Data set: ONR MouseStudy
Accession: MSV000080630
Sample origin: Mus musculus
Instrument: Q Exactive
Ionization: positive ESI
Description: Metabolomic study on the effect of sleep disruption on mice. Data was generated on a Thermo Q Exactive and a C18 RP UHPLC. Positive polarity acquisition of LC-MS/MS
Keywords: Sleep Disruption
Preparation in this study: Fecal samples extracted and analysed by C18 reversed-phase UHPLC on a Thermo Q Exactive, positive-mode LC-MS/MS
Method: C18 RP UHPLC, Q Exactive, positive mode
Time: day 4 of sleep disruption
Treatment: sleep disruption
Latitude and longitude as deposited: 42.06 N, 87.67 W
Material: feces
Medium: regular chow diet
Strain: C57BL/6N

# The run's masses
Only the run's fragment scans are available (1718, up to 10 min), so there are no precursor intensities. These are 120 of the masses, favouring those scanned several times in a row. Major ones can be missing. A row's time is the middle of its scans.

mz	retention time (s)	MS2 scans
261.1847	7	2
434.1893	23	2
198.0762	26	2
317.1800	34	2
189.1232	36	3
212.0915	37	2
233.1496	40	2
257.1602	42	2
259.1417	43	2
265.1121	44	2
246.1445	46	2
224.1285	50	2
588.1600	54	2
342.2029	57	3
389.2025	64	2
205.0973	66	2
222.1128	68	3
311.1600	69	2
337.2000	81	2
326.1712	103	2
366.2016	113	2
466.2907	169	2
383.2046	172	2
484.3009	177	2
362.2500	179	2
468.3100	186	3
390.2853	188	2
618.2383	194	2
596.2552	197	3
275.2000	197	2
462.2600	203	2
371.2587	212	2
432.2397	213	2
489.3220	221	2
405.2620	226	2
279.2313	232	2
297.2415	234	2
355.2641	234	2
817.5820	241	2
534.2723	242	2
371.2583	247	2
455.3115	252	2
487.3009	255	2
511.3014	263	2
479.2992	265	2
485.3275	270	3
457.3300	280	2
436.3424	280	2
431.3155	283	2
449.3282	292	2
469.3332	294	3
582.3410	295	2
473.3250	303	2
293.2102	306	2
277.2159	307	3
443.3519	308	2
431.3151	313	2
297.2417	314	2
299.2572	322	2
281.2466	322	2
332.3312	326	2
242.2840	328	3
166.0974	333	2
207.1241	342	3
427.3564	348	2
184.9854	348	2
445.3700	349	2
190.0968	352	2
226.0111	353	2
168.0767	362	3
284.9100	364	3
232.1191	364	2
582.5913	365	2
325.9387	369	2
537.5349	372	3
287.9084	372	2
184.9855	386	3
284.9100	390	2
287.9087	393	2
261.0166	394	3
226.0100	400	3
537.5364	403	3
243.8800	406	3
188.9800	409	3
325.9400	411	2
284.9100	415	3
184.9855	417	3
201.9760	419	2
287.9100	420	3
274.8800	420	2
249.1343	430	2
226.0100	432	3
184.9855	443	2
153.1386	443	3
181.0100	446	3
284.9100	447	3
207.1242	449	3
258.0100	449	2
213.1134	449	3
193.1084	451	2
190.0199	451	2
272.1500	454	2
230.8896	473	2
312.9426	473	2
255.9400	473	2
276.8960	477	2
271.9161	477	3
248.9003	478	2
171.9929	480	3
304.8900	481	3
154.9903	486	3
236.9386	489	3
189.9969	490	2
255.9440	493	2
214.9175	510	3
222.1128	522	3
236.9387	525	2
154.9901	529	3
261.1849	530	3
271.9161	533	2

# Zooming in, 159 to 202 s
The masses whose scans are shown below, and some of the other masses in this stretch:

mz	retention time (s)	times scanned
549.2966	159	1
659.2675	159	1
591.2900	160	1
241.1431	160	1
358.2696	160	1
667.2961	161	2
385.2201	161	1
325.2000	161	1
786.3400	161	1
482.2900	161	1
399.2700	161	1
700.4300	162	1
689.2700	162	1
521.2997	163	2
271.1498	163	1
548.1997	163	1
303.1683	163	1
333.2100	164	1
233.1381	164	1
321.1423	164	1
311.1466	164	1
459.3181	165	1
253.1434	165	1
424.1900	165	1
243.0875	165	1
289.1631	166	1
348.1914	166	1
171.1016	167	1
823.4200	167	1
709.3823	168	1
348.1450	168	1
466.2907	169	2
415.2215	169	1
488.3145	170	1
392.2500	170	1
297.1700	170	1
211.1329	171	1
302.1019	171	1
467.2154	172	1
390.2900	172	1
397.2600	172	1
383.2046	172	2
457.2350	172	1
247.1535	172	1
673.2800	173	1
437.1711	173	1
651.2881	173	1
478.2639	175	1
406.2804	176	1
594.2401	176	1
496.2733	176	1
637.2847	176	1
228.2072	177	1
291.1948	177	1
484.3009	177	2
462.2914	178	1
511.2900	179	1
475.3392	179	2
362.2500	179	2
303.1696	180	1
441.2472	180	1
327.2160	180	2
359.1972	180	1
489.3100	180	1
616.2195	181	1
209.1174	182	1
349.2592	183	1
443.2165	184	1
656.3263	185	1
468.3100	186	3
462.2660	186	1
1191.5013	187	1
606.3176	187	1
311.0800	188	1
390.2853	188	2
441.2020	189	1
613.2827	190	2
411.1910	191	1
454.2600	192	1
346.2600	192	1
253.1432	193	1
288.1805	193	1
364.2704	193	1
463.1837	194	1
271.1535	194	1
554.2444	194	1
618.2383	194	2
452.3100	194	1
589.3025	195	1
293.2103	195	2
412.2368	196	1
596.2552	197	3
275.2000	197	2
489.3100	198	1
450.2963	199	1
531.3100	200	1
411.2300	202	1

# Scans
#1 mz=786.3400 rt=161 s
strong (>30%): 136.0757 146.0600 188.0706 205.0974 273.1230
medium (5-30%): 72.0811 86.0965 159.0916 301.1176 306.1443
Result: Low-mass fragments fit 159.0916 C10H11N2+, 86.0965 C5H12N+, 72.0811 C4H10N+. Formula: undetermined. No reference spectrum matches.

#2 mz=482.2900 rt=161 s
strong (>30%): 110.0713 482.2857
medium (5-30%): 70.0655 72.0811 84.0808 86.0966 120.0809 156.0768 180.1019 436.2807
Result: Low-mass fragments fit 120.0809 C8H10N+, 86.0966 C5H12N+, 84.0808 C5H10N+, 72.0811 C4H10N+, 70.0655 C4H8N+. Formula: undetermined. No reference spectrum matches.

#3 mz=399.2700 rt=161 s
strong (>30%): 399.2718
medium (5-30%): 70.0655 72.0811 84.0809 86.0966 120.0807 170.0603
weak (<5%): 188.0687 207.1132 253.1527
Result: Low-mass fragments fit 120.0807 C8H10N+, 86.0966 C5H12N+, 84.0809 C5H10N+, 72.0811 C4H10N+, 70.0655 C4H8N+. Formula: undetermined. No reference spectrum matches.

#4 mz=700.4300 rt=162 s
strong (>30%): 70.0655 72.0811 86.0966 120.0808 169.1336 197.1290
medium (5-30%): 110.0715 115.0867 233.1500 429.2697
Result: Low-mass fragments fit 120.0808 C8H10N+, 115.0867 C5H11N2O+, 86.0966 C5H12N+, 72.0811 C4H10N+, 70.0655 C4H8N+. Formula: undetermined. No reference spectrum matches.

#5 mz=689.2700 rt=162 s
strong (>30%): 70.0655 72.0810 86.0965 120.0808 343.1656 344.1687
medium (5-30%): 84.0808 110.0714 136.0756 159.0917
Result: Low-mass fragments fit 159.0917 C10H11N2+, 120.0808 C8H10N+, 86.0965 C5H12N+, 84.0808 C5H10N+, 72.0810 C4H10N+, 70.0655 C4H8N+. Formula: undetermined. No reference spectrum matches.

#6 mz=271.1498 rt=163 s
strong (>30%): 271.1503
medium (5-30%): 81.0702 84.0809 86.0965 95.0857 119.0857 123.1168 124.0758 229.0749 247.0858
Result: Low-mass fragments fit 119.0857 C9H11+, 95.0857 C7H11+, 81.0702 C6H9+. Formula: undetermined. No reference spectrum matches.

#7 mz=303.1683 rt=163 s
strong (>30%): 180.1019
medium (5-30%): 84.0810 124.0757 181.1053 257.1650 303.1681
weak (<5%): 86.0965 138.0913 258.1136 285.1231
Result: Tentative composition C17H23N2O3+. (p = 0.53).
Peak assignments: 303.1681 C17H23N2O3+ (precursor) | 257.1650 C16H21N2O+ (CH2O2 lost) | 180.1019 C10H14NO2+ | 124.0757 C7H10NO+ | 84.0810 C5H10N+

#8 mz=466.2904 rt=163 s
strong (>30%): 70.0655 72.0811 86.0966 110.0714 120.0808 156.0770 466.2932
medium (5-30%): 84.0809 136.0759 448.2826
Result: Tentative composition C24H40N3O6+. (p = 0.53).
Peak assignments: 466.2932 C24H40N3O6+ (precursor) | 448.2826 C24H38N3O5+ (H2O lost) | 156.0770 C6H10N3O2+ | 136.0759 C8H10NO+ | 120.0808 C8H10N+ | 110.0714 C5H8N3+ | 86.0966 C5H12N+ | 84.0809 C5H10N+ | 72.0811 C4H10N+ | 70.0655 C4H8N+

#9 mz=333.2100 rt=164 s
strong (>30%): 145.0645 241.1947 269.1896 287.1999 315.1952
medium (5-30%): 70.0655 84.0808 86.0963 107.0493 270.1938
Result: Low-mass fragments fit 86.0963 C5H12N+, 84.0808 C5H10N+, 70.0655 C4H8N+. Formula: undetermined. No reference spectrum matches.

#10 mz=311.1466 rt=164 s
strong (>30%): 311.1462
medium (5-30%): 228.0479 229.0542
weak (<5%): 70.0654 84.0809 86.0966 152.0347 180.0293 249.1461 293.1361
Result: Precursor loses H2O to 293.1361. Low-mass fragments fit 86.0966 C5H12N+, 84.0809 C5H10N+, 70.0654 C4H8N+. Formula: undetermined. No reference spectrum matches.

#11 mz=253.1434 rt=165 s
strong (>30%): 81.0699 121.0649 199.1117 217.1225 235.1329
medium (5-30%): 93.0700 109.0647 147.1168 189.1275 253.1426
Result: Precursor loses H2O to 235.1329, 2 H2O to 217.1225, 3 H2O to 199.1117, CH2O2 + H2O to 189.1275. Low-mass fragments fit 147.1168 C11H15+, 93.0700 C7H9+, 81.0699 C6H9+. Formula: undetermined. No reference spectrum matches.

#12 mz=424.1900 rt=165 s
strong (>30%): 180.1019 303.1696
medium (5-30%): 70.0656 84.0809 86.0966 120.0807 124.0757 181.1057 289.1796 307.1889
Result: Low-mass fragments fit 120.0807 C8H10N+, 86.0966 C5H12N+, 84.0809 C5H10N+, 70.0656 C4H8N+. Tentative formulas, best first: C20H30N3O5S+, score 0.15. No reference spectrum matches.

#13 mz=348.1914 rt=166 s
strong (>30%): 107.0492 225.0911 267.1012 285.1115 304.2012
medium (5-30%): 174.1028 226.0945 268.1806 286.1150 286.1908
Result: Precursor loses CO2 to 304.2012. Tentative formulas, best first: C18H26N3O4+, score 0.37. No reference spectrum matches.

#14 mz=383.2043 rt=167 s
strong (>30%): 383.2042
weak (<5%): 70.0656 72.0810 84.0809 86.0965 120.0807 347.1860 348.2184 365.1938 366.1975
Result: Precursor loses H2O to 365.1938. Low-mass fragments fit 120.0807 C8H10N+, 86.0965 C5H12N+, 84.0809 C5H10N+, 72.0810 C4H10N+, 70.0656 C4H8N+. Tentative formulas, best first: C14H32N4O6P+, score 0.15. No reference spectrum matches.

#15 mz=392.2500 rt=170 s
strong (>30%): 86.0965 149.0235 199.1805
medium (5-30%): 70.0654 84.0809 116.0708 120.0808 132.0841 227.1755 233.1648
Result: Low-mass fragments fit 120.0808 C8H10N+, 116.0708 C5H10NO2+, 86.0965 C5H12N+, 84.0809 C5H10N+, 70.0654 C4H8N+. Formula: undetermined. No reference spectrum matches.

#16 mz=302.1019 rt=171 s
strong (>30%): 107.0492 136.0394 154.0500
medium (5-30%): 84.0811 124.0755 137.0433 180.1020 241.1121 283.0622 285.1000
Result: Ion C16H16NO5+, likely [M+H]+ of C16H15NO5; structure open. (p = 0.98).
Peak assignments: 285.1000 C16H15NO4+• | 154.0500 C7H8NO3+ | 136.0394 C7H6NO2+ | 124.0755 C7H10NO+ | 107.0492 C7H7O+ | 84.0811 C5H10N+

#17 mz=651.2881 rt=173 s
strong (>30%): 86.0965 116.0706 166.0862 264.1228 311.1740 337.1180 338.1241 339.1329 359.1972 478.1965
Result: Low-mass fragments fit 116.0706 C5H10NO2+, 86.0965 C5H12N+. Formula: undetermined. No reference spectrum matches.

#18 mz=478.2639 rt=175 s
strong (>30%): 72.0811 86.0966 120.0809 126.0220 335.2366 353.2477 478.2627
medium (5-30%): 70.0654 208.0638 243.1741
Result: Ion formula C26H40NO5S+; adduct and structure open. Possibly formed in the source. (p = 0.97).
Peak assignments: 478.2627 C26H40NO5S+ (precursor) | 353.2477 C24H33O2+ | 335.2366 C24H31O+ | 243.1741 C17H23O+ | 208.0638 C7H14NO4S+ | 126.0220 C2H8NO3S+ | 120.0809 C8H10N+ | 86.0966 C5H12N+ | 72.0811 C4H10N+ | 70.0654 C4H8N+

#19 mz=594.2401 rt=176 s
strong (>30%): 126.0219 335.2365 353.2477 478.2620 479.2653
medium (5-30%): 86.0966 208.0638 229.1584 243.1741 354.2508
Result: Ion C26H44NO10S2+, likely [M+H]+ of C26H43NO10S2; structure open. (p = 0.91).
Ranked candidates for C26H43NO10S2 [M+H]+: CC(CCC(=O)NCCS(=O)(=O)O)C1CCC2C3C(OS(=O)(=O)O)CC4CC(=O)CCC4(C)C3CC(O)C12C (in silico) 0.08 | CC(CCC(=O)NCCS(=O)(=O)O)C1CCC2C3C(O)C=C4CC(OS(=O)(=O)O)CCC4(C)C3CC(O)C12C 0.07 | CC(CCC(=O)NCCS(=O)(=O)O)C1CCC2C3C(O)CC4CC(=O)CCC4(C)C3CC(OS(=O)(=O)O)C12C (in silico) 0.06 | something else 0.79
Peak assignments: 478.2620 C22H40NO10+ | 353.2477 C24H33O2+ | 335.2365 C24H31O+ | 243.1741 C17H23O+ | 229.1584 C16H21O+ | 208.0638 C7H14NO4S+ | 126.0219 C2H8NO3S+ | 86.0966 C5H12N+

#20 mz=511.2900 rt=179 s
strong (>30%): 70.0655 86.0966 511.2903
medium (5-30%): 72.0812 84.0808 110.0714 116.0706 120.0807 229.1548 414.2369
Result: Ion C26H40N4NaO5+, likely [M+Na]+ of C26H40N4O5; structure open. This ion alone may not settle the call. (p = 0.92).
Peak assignments: 511.2903 C26H40N4NaO5+ (precursor) | 229.1548 C11H21N2O3+ | 120.0807 C8H10N+ | 116.0706 C5H10NO2+ | 110.0714 C5H8N3+ | 86.0966 C5H12N+ | 84.0808 C5H10N+ | 72.0812 C4H10N+ | 70.0655 C4H8N+

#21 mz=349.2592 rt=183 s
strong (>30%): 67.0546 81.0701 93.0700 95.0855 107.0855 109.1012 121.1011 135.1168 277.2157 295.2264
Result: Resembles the [M+H]+ spectrum of FA 18:1;O2 (m/z 315.2530); the precursor differs by +H2O2. Formula C18H36O6, [M+H]+. The formula is firmer than the structure.
Peak assignments: 295.2264 C18H31O3+ (3 H2O lost) | 135.1168 C10H15+ | 109.1012 C8H13+ | 107.0855 C8H11+ | 95.0855 C7H11+ | 93.0700 C7H9+ | 81.0701 C6H9+ | 67.0546 C5H7+

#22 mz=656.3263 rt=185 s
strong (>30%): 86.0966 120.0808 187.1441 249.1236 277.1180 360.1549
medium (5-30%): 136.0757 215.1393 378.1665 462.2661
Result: Ion C33H46N5O9+, likely [M+H]+ of C33H45N5O9; structure open. (p = 0.98).
Ranked candidates for C33H45N5O9 [M+H]+: CCC(C)C(NC(=O)C(NC(=O)C(CCC(=O)O)NC(=O)C(N)Cc1ccccc1)C(C)O)C(=O)NC(Cc1ccccc1)C(=O)O (in silico) 0.07 | CC(C)CC(NC(=O)C(NC(=O)C(CCC(=O)O)NC(=O)C(N)Cc1ccccc1)C(C)O)C(=O)NC(Cc1ccccc1)C(=O)O (in silico) 0.06 | something else 0.87
Peak assignments: 378.1665 C18H24N3O6+ | 360.1549 C18H22N3O5+ | 277.1180 C14H17N2O4+ | 249.1236 C13H17N2O3+ | 215.1393 C10H19N2O3+ | 187.1441 C9H19N2O2+ | 136.0757 C8H10NO+ | 120.0808 C8H10N+ | 86.0966 C5H12N+

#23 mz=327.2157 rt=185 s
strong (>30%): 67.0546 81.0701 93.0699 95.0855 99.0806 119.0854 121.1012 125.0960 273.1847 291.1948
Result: The ion is best explained as C18H31O5+.
Peak assignments: 291.1948 C18H27O3+ (2 H2O lost) | 273.1847 C18H25O2+ (3 H2O lost) | 125.0960 C8H13O+ | 119.0854 C9H11+ | 99.0806 C6H11O+ | 95.0855 C7H11+ | 93.0699 C7H9+ | 81.0701 C6H9+ | 67.0546 C5H7+

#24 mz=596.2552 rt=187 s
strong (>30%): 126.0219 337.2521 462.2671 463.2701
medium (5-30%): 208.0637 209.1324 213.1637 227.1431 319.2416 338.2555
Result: [M+H]+ of C26H45NO10S2; a weak lead is 3-Sulfocholyltaurine, CC(CCC(=O)NCCS(=O)(=O)O)C1CCC2C3C(O)CC4CC(OS(=O)(=O)O)CCC4(C)C3CC(O)C12C or something close to it. (p = 0.52).
Ranked candidates for C26H45NO10S2 [M+H]+: 3-Sulfocholyltaurine, CC(CCC(=O)NCCS(=O)(=O)O)C1CCC2C3C(O)CC4CC(OS(=O)(=O)O)CCC4(C)C3CC(O)C12C 0.40 | CC(CCC(=O)NCCS(=O)(=O)O)C1CCC2C3C(OS(=O)(=O)O)CC4CC(O)CCC4(C)C3CC(O)C12C 0.13 | CC(CCC(=O)NCCS(=O)(=O)O)C1CCC2C3C(OS(=O)(=O)O)C(O)C4CC(O)CCC4(C)C3CCC12C 0.06 | something else 0.41
Peak assignments: 462.2671 C22H40NO9+ | 337.2521 C24H33O+ | 319.2416 C24H31+ | 227.1431 C16H19O+ | 213.1637 C16H21+ | 209.1324 C16H17+ | 208.0637 C7H14NO4S+ | 126.0219 C2H8NO3S+

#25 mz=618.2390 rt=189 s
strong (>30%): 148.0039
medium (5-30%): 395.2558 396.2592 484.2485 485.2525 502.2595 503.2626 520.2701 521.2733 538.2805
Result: Elutes with scan 24, and together they fit one molecule, C26H45NO10S2, as [M+H]+ there and [M+Na]+ here. [M+Na]+ of C26H45NO10S2; a weak lead is 3-Sulfocholyltaurine, CC(CCC(=O)NCCS(=O)(=O)O)C1CCC2C3C(O)CC4CC(OS(=O)(=O)O)CCC4(C)C3CC(O)C12C or something close to it. (p = 0.52).
Ranked candidates for C26H45NO10S2 [M+Na]+: 3-Sulfocholyltaurine, CC(CCC(=O)NCCS(=O)(=O)O)C1CCC2C3C(O)CC4CC(OS(=O)(=O)O)CCC4(C)C3CC(O)C12C 0.14 | CC(CCC(=O)NCCS(=O)(=O)O)C1CCC2C3C(OS(=O)(=O)O)CC4CC(O)CCC4(C)C3CC(O)C12C 0.09 | CC(CCC(=O)NCCS(=O)(=O)O)C1CCC2C3C(OS(=O)(=O)O)C(O)C4CC(O)CCC4(C)C3CCC12C 0.07 | something else 0.70
Peak assignments: 538.2805 C26H45NNaO7S+ (SO3 lost) | 520.2701 C26H43NNaO6S+ (H2O4S lost)

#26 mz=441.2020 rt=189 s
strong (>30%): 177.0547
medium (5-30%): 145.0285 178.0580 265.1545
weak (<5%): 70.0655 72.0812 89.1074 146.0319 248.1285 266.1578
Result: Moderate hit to Diferuloyl putrescine, COc1cc(C=CC(=O)NCCCCNC(=O)C=Cc2ccc(O)c(OC)c2)ccc1O; C24H28N2O6 as [M+H]+. The formula is firmer than the structure.
Peak assignments: 265.1545 C14H21N2O3+ | 248.1285 C14H18NO3+ | 177.0547 C10H9O3+ | 145.0285 C9H5O2+

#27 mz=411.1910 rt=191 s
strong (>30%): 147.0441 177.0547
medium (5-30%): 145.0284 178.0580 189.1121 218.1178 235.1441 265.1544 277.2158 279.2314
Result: Likely COc1cc(C=CC(=O)NCCCCNC(=O)C=Cc2ccc(O)cc2)ccc1O (C23H26N2O5, [M+H]+). (p = 0.72).
Ranked candidates for C23H26N2O5 [M+H]+: COc1cc(C=CC(=O)NCCCCNC(=O)C=Cc2ccc(O)cc2)ccc1O 0.72 | Coumaroyl feruloylputrescine, COc1cc(C=CC(=O)N(CCCCN)C(=O)C=Cc2ccc(O)cc2)ccc1O 0.04 | something else 0.24
Peak assignments: 265.1544 C14H21N2O3+ | 235.1441 C13H19N2O2+ | 218.1178 C13H16NO2+ | 189.1121 C9H17O4+ | 177.0547 C10H9O3+ feruloyl acylium | 147.0441 C9H7O2+ coumaroyl acylium | 145.0284 C9H5O2+

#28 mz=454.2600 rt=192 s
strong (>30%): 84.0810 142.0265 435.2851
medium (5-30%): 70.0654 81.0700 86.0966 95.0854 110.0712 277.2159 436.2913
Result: Low-mass fragments fit 95.0854 C7H11+, 86.0966 C5H12N+, 84.0810 C5H10N+, 81.0700 C6H9+, 70.0654 C4H8N+. Formula: undetermined. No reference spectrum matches.

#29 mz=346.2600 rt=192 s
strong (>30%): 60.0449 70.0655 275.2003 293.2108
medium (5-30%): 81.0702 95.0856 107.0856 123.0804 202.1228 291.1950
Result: Tentative composition C18H36NO5+. This scan alone may not settle the call. (p = 0.62).
Peak assignments: 293.2108 C18H29O3+ (2 H2O + NH3 lost) | 275.2003 C18H27O2+ | 123.0804 C8H11O+ | 107.0856 C8H11+ | 95.0856 C7H11+ | 81.0702 C6H9+

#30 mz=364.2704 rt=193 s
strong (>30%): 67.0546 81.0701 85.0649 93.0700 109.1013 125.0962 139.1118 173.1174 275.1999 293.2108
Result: Tentatively the lipid FA 18:1;O4 (C18H34O6, [M+NH4]+). (p = 0.69).
Peak assignments: 293.2108 C18H29O3+ | 275.1999 C18H27O2+ | 173.1174 C9H17O3+ | 139.1118 C9H15O+ | 125.0962 C8H13O+ | 109.1013 C8H13+ | 93.0700 C7H9+ | 85.0649 C5H9O+ | 81.0701 C6H9+ | 67.0546 C5H7+

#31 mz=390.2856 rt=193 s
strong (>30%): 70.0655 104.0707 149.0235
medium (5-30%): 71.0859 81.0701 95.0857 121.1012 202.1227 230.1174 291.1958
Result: Low-mass fragments fit 104.0707 C4H10NO2+, 95.0857 C7H11+, 81.0701 C6H9+, 71.0859 C5H11+, 70.0655 C4H8N+. Formula: undetermined. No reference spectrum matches.

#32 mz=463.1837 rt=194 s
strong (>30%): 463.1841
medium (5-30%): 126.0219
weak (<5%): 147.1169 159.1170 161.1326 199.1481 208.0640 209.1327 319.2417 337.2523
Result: Comes out with scan 26, and the two masses fit one molecule, C24H28N2O6, as [M+H]+ there and [M+Na]+ here. From this scan alone: Low-mass fragments fit 161.1326 C12H17+, 159.1170 C12H15+, 147.1169 C11H15+. Formula: undetermined. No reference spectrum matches.

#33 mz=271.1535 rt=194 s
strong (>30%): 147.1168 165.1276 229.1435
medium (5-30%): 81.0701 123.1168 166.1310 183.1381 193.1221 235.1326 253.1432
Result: Ion formula C14H23O5+; adduct and structure open. (p = 1.00).
Peak assignments: 253.1432 C14H21O4+ (H2O lost) | 235.1326 C14H19O3+ (2 H2O lost) | 229.1435 C12H21O4+ (C2H2O lost) | 193.1221 C12H17O2+ (C2H6O3 lost) | 183.1381 C11H19O2+ (C3H4O3 lost) | 165.1276 C11H17O+ | 147.1168 C11H15+ | 123.1168 C9H15+ | 81.0701 C6H9+

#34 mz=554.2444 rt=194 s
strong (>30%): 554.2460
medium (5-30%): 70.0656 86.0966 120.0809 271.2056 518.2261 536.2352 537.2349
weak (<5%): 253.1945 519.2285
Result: C23H40NO14+ fits the precursor's mass; [M+H]+ of C23H39NO14. Structure not assigned.
Peak assignments: 554.2460 C23H40NO14+ (precursor) | 536.2352 C23H38NO13+ (H2O lost) | 518.2261 C23H36NO12+ (2 H2O lost) | 271.2056 C19H27O+ | 253.1945 C19H25+ | 120.0809 C8H10N+ | 86.0966 C5H12N+ | 70.0656 C4H8N+

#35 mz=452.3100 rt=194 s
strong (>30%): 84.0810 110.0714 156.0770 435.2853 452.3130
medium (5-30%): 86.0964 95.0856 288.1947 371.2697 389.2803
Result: Ion C24H42N3O5+, likely [M+H]+ of C24H41N3O5; structure open. (p = 0.76).
Ranked candidates for C24H41N3O5 [M+H]+: O=C(O)CCCCCCCCCCCCCCCCC(=O)NC(Cc1cnc[nH]1)C(=O)O (in silico) 0.07 | O=C(CCCCCCCC1OC1CCCCCCCCO)NC(Cc1cnc[nH]1)C(=O)O (in silico) 0.05 | something else 0.88
Peak assignments: 452.3130 C24H42N3O5+ (precursor) | 435.2853 C24H39N2O5+ (NH3 lost) | 389.2803 C23H37N2O3+ (CH5NO2 lost) | 371.2697 C23H35N2O2+ | 288.1947 C18H26NO2+ | 156.0770 C6H10N3O2+ | 110.0714 C5H8N3+ | 95.0856 C7H11+ | 86.0964 C5H12N+ | 84.0810 C5H10N+

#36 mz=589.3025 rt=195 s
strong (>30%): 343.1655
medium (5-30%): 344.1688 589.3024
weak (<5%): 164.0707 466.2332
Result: Tentatively C=CC1=C(C)C(CC2=NC(=Cc3[nH]c(CC4NC(=O)C(C)=C4CC)c(C)c3CCC(=O)O)C(CCC(=O)O)=C2C)NC1=O (C33H40N4O6, [M+H]+). (p = 0.55).
Ranked candidates for C33H40N4O6 [M+H]+: C=CC1=C(C)C(CC2=NC(=Cc3[nH]c(CC4NC(=O)C(C)=C4CC)c(C)c3CCC(=O)O)C(CCC(=O)O)=C2C)NC1=O 0.55 | something else 0.45
Peak assignments: 589.3024 C33H41N4O6+ (precursor) | 343.1655 C19H23N2O4+

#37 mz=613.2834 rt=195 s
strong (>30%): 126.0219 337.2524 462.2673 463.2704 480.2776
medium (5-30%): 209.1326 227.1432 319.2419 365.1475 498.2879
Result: [M+NH4]+ of C26H45NO10S2; a weak lead is 3-Sulfocholyltaurine, CC(CCC(=O)NCCS(=O)(=O)O)C1CCC2C3C(O)CC4CC(OS(=O)(=O)O)CCC4(C)C3CC(O)C12C or something close to it. (p = 0.52). Likely class: Steroids and steroid derivatives.
Ranked candidates for C26H45NO10S2 [M+NH4]+: 3-Sulfocholyltaurine, CC(CCC(=O)NCCS(=O)(=O)O)C1CCC2C3C(O)CC4CC(OS(=O)(=O)O)CCC4(C)C3CC(O)C12C 0.28 | CC(CCC(=O)NCCS(=O)(=O)O)C1CCC2C3C(OS(=O)(=O)O)CC4CC(O)CCC4(C)C3CC(O)C12C 0.14 | CC(CCC(=O)NCCS(=O)(=O)O)C1CCC2C3C(O)CC4CC(O)CCC4(C)C3CC(OS(=O)(=O)O)C12C (in silico) 0.03 | something else 0.55
Peak assignments: 480.2776 C22H42NO10+ | 462.2673 C22H40NO9+ | 365.1475 C16H29O5S2+ | 227.1432 C16H19O+ | 126.0219 C2H8NO3S+

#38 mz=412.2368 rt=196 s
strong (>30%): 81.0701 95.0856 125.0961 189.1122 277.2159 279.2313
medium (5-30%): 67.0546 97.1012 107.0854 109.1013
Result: Tentative composition C18H38NO7S+. This scan alone may not settle the call. (p = 0.70).
Peak assignments: 189.1122 C9H17O4+ | 125.0961 C8H13O+ | 109.1013 C8H13+ | 107.0854 C8H11+ | 97.1012 C7H13+ | 95.0856 C7H11+ | 81.0701 C6H9+ | 67.0546 C5H7+

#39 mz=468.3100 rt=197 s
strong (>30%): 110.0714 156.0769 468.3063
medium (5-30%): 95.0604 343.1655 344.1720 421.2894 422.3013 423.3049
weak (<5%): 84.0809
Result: Low-mass fragments fit 95.0604 C5H7N2+, 84.0809 C5H10N+. Formula: undetermined. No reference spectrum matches.

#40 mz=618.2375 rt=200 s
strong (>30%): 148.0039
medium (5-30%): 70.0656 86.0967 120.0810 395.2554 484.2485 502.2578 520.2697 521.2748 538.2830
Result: This mass peaks at the same time as that of scan 24, and together they fit one molecule, C26H45NO10S2, as [M+H]+ there and [M+Na]+ here. [M+Na]+ of C26H45NO10S2; a weak lead is 3-Sulfocholyltaurine, CC(CCC(=O)NCCS(=O)(=O)O)C1CCC2C3C(O)CC4CC(OS(=O)(=O)O)CCC4(C)C3CC(O)C12C or something close to it. (p = 0.51).
Ranked candidates for C26H45NO10S2 [M+Na]+: 3-Sulfocholyltaurine, CC(CCC(=O)NCCS(=O)(=O)O)C1CCC2C3C(O)CC4CC(OS(=O)(=O)O)CCC4(C)C3CC(O)C12C 0.13 | CC(CCC(=O)NCCS(=O)(=O)O)C1CCC2C3C(OS(=O)(=O)O)CC4CC(O)CCC4(C)C3CC(O)C12C 0.09 | CC(CCC(=O)NCCS(=O)(=O)O)C1CCC2C3C(OS(=O)(=O)O)C(O)C4CC(O)CCC4(C)C3CCC12C 0.07 | something else 0.71
Peak assignments: 538.2830 C26H45NNaO7S+ (SO3 lost) | 520.2697 C26H43NNaO6S+ (H2O4S lost) | 120.0810 C8H10N+ | 86.0967 C5H12N+ | 70.0656 C4H8N+

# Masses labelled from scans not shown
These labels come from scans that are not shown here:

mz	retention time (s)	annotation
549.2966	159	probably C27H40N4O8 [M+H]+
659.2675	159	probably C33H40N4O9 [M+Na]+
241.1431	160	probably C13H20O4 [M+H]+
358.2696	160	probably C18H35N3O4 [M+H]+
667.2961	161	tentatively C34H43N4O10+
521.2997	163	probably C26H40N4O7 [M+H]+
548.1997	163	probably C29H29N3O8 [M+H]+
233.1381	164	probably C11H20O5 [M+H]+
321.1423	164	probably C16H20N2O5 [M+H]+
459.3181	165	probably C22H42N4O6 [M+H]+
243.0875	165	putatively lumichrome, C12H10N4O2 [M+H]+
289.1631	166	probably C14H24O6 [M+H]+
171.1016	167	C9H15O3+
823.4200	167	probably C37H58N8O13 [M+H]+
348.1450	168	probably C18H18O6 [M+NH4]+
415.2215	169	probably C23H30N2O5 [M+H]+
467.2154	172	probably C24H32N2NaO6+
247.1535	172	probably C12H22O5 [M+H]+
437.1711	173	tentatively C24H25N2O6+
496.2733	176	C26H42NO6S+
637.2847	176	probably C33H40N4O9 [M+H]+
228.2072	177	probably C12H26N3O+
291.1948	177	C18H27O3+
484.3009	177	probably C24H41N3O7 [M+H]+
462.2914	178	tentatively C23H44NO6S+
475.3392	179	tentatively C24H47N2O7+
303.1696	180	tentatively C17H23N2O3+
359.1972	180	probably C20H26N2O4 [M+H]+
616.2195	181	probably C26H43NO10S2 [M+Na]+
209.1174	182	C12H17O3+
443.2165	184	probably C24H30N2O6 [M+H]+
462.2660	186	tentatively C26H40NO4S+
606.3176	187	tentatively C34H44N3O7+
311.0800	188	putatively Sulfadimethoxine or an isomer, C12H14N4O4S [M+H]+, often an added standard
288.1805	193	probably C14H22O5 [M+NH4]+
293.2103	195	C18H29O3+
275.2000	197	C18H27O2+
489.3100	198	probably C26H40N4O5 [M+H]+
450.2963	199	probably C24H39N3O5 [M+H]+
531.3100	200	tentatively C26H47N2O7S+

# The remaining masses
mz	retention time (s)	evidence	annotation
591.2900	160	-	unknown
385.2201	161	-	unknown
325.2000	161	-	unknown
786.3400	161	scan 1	unknown
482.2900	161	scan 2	unknown
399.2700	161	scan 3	unknown
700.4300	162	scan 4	unknown
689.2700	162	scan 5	unknown
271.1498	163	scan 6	unknown
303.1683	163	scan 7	tentatively C17H23N2O3+
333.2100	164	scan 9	unknown
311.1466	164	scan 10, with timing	probably [M+Na]+ of the molecule that gives 289.1631 (C14H24O6)
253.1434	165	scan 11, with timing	probably [M+H-2H2O]+ of the molecule that gives 289.1631 (C14H24O6)
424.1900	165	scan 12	unknown
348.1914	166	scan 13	unknown
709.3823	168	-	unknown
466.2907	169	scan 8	tentatively C24H40N3O6+
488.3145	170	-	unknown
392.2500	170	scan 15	unknown
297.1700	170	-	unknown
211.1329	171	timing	probably [M+H-2H2O]+ of the molecule that gives 247.1535 (C12H22O5)
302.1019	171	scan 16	probably C16H15NO5 [M+H]+
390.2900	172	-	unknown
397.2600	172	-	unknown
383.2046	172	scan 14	unknown
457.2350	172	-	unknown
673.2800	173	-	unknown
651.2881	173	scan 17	unknown
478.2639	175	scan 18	C26H40NO5S+
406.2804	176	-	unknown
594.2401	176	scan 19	probably C26H43NO10S2 [M+H]+
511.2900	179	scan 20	probably C26H40N4O5 [M+Na]+
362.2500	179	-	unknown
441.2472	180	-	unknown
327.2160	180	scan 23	C18H31O5+
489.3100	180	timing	probably [M+H]+ of the molecule that gives 511.2900 (C26H40N4O5)
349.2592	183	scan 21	probably C18H36O6 [M+H]+
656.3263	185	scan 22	probably C33H45N5O9 [M+H]+
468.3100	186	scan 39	unknown
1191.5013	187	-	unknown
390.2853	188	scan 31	unknown
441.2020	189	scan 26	tentatively Diferuloyl putrescine or an isomer, C24H28N2O6 [M+H]+
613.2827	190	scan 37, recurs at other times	tentatively 3-Sulfocholyltaurine or an isomer, C26H45NO10S2 [M+NH4]+ (perhaps background, or a peak's tail)
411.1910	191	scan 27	likely COc1cc(C=CC(=O)NCCCCNC(=O)C=Cc2ccc(O)cc2)ccc1O, C23H26N2O5 [M+H]+
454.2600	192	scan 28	unknown
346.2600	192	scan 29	tentatively C18H36NO5+
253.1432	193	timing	probably [M+H-H2O]+ of the molecule that gives 288.1805 (C14H22O5)
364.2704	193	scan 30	tentatively FA 18:1;O4, C18H34O6 [M+NH4]+
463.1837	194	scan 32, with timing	probably [M+Na]+ of the molecule that gives 441.2020 (tentatively Diferuloyl putrescine or an isomer)
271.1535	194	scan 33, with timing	probably [M+H]+ of the molecule that gives 288.1805 (C14H22O5)
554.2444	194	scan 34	probably C23H39NO14 [M+H]+
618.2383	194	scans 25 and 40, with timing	probably [M+Na]+ of the molecule that gives 596.2552 (tentatively 3-Sulfocholyltaurine or an isomer)
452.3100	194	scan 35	probably C24H41N3O5 [M+H]+
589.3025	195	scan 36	tentatively C=CC1=C(C)C(CC2=NC(=Cc3[nH]c(CC4NC(=O)C(C)=C4CC)c(C)c3CCC(=O)O)C(CCC(=O)O)=C2C)NC1=O, C33H40N4O6 [M+H]+
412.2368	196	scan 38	tentatively C18H38NO7S+
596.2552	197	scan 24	tentatively 3-Sulfocholyltaurine or an isomer, C26H45NO10S2 [M+H]+
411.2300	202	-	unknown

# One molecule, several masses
- At 166 s, 3 masses probably come from one molecule, C14H24O6: 289.1631 [M+H]+, 311.1466 [M+Na]+ and 253.1434 [M+H-2H2O]+.
- At 172 s, 2 masses probably come from one molecule, C12H22O5: 247.1535 [M+H]+ and 211.1329 [M+H-2H2O]+.
- At 179 s, 2 masses probably come from one molecule, C26H40N4O5: 511.2900 [M+Na]+ and 489.3100 [M+H]+.
- At 189 s, 2 masses probably come from one molecule, tentatively Diferuloyl putrescine or an isomer (C24H28N2O6): 441.2020 [M+H]+ and 463.1837 [M+Na]+.
- At 193 s, 3 masses probably come from one molecule, C14H22O5: 288.1805 [M+NH4]+, 271.1535 [M+H]+ and 253.1432 [M+H-H2O]+.
- At 197 s, 2 masses probably come from one molecule, tentatively 3-Sulfocholyltaurine or an isomer (C26H45NO10S2): 596.2552 [M+H]+ and 618.2383 [M+Na]+.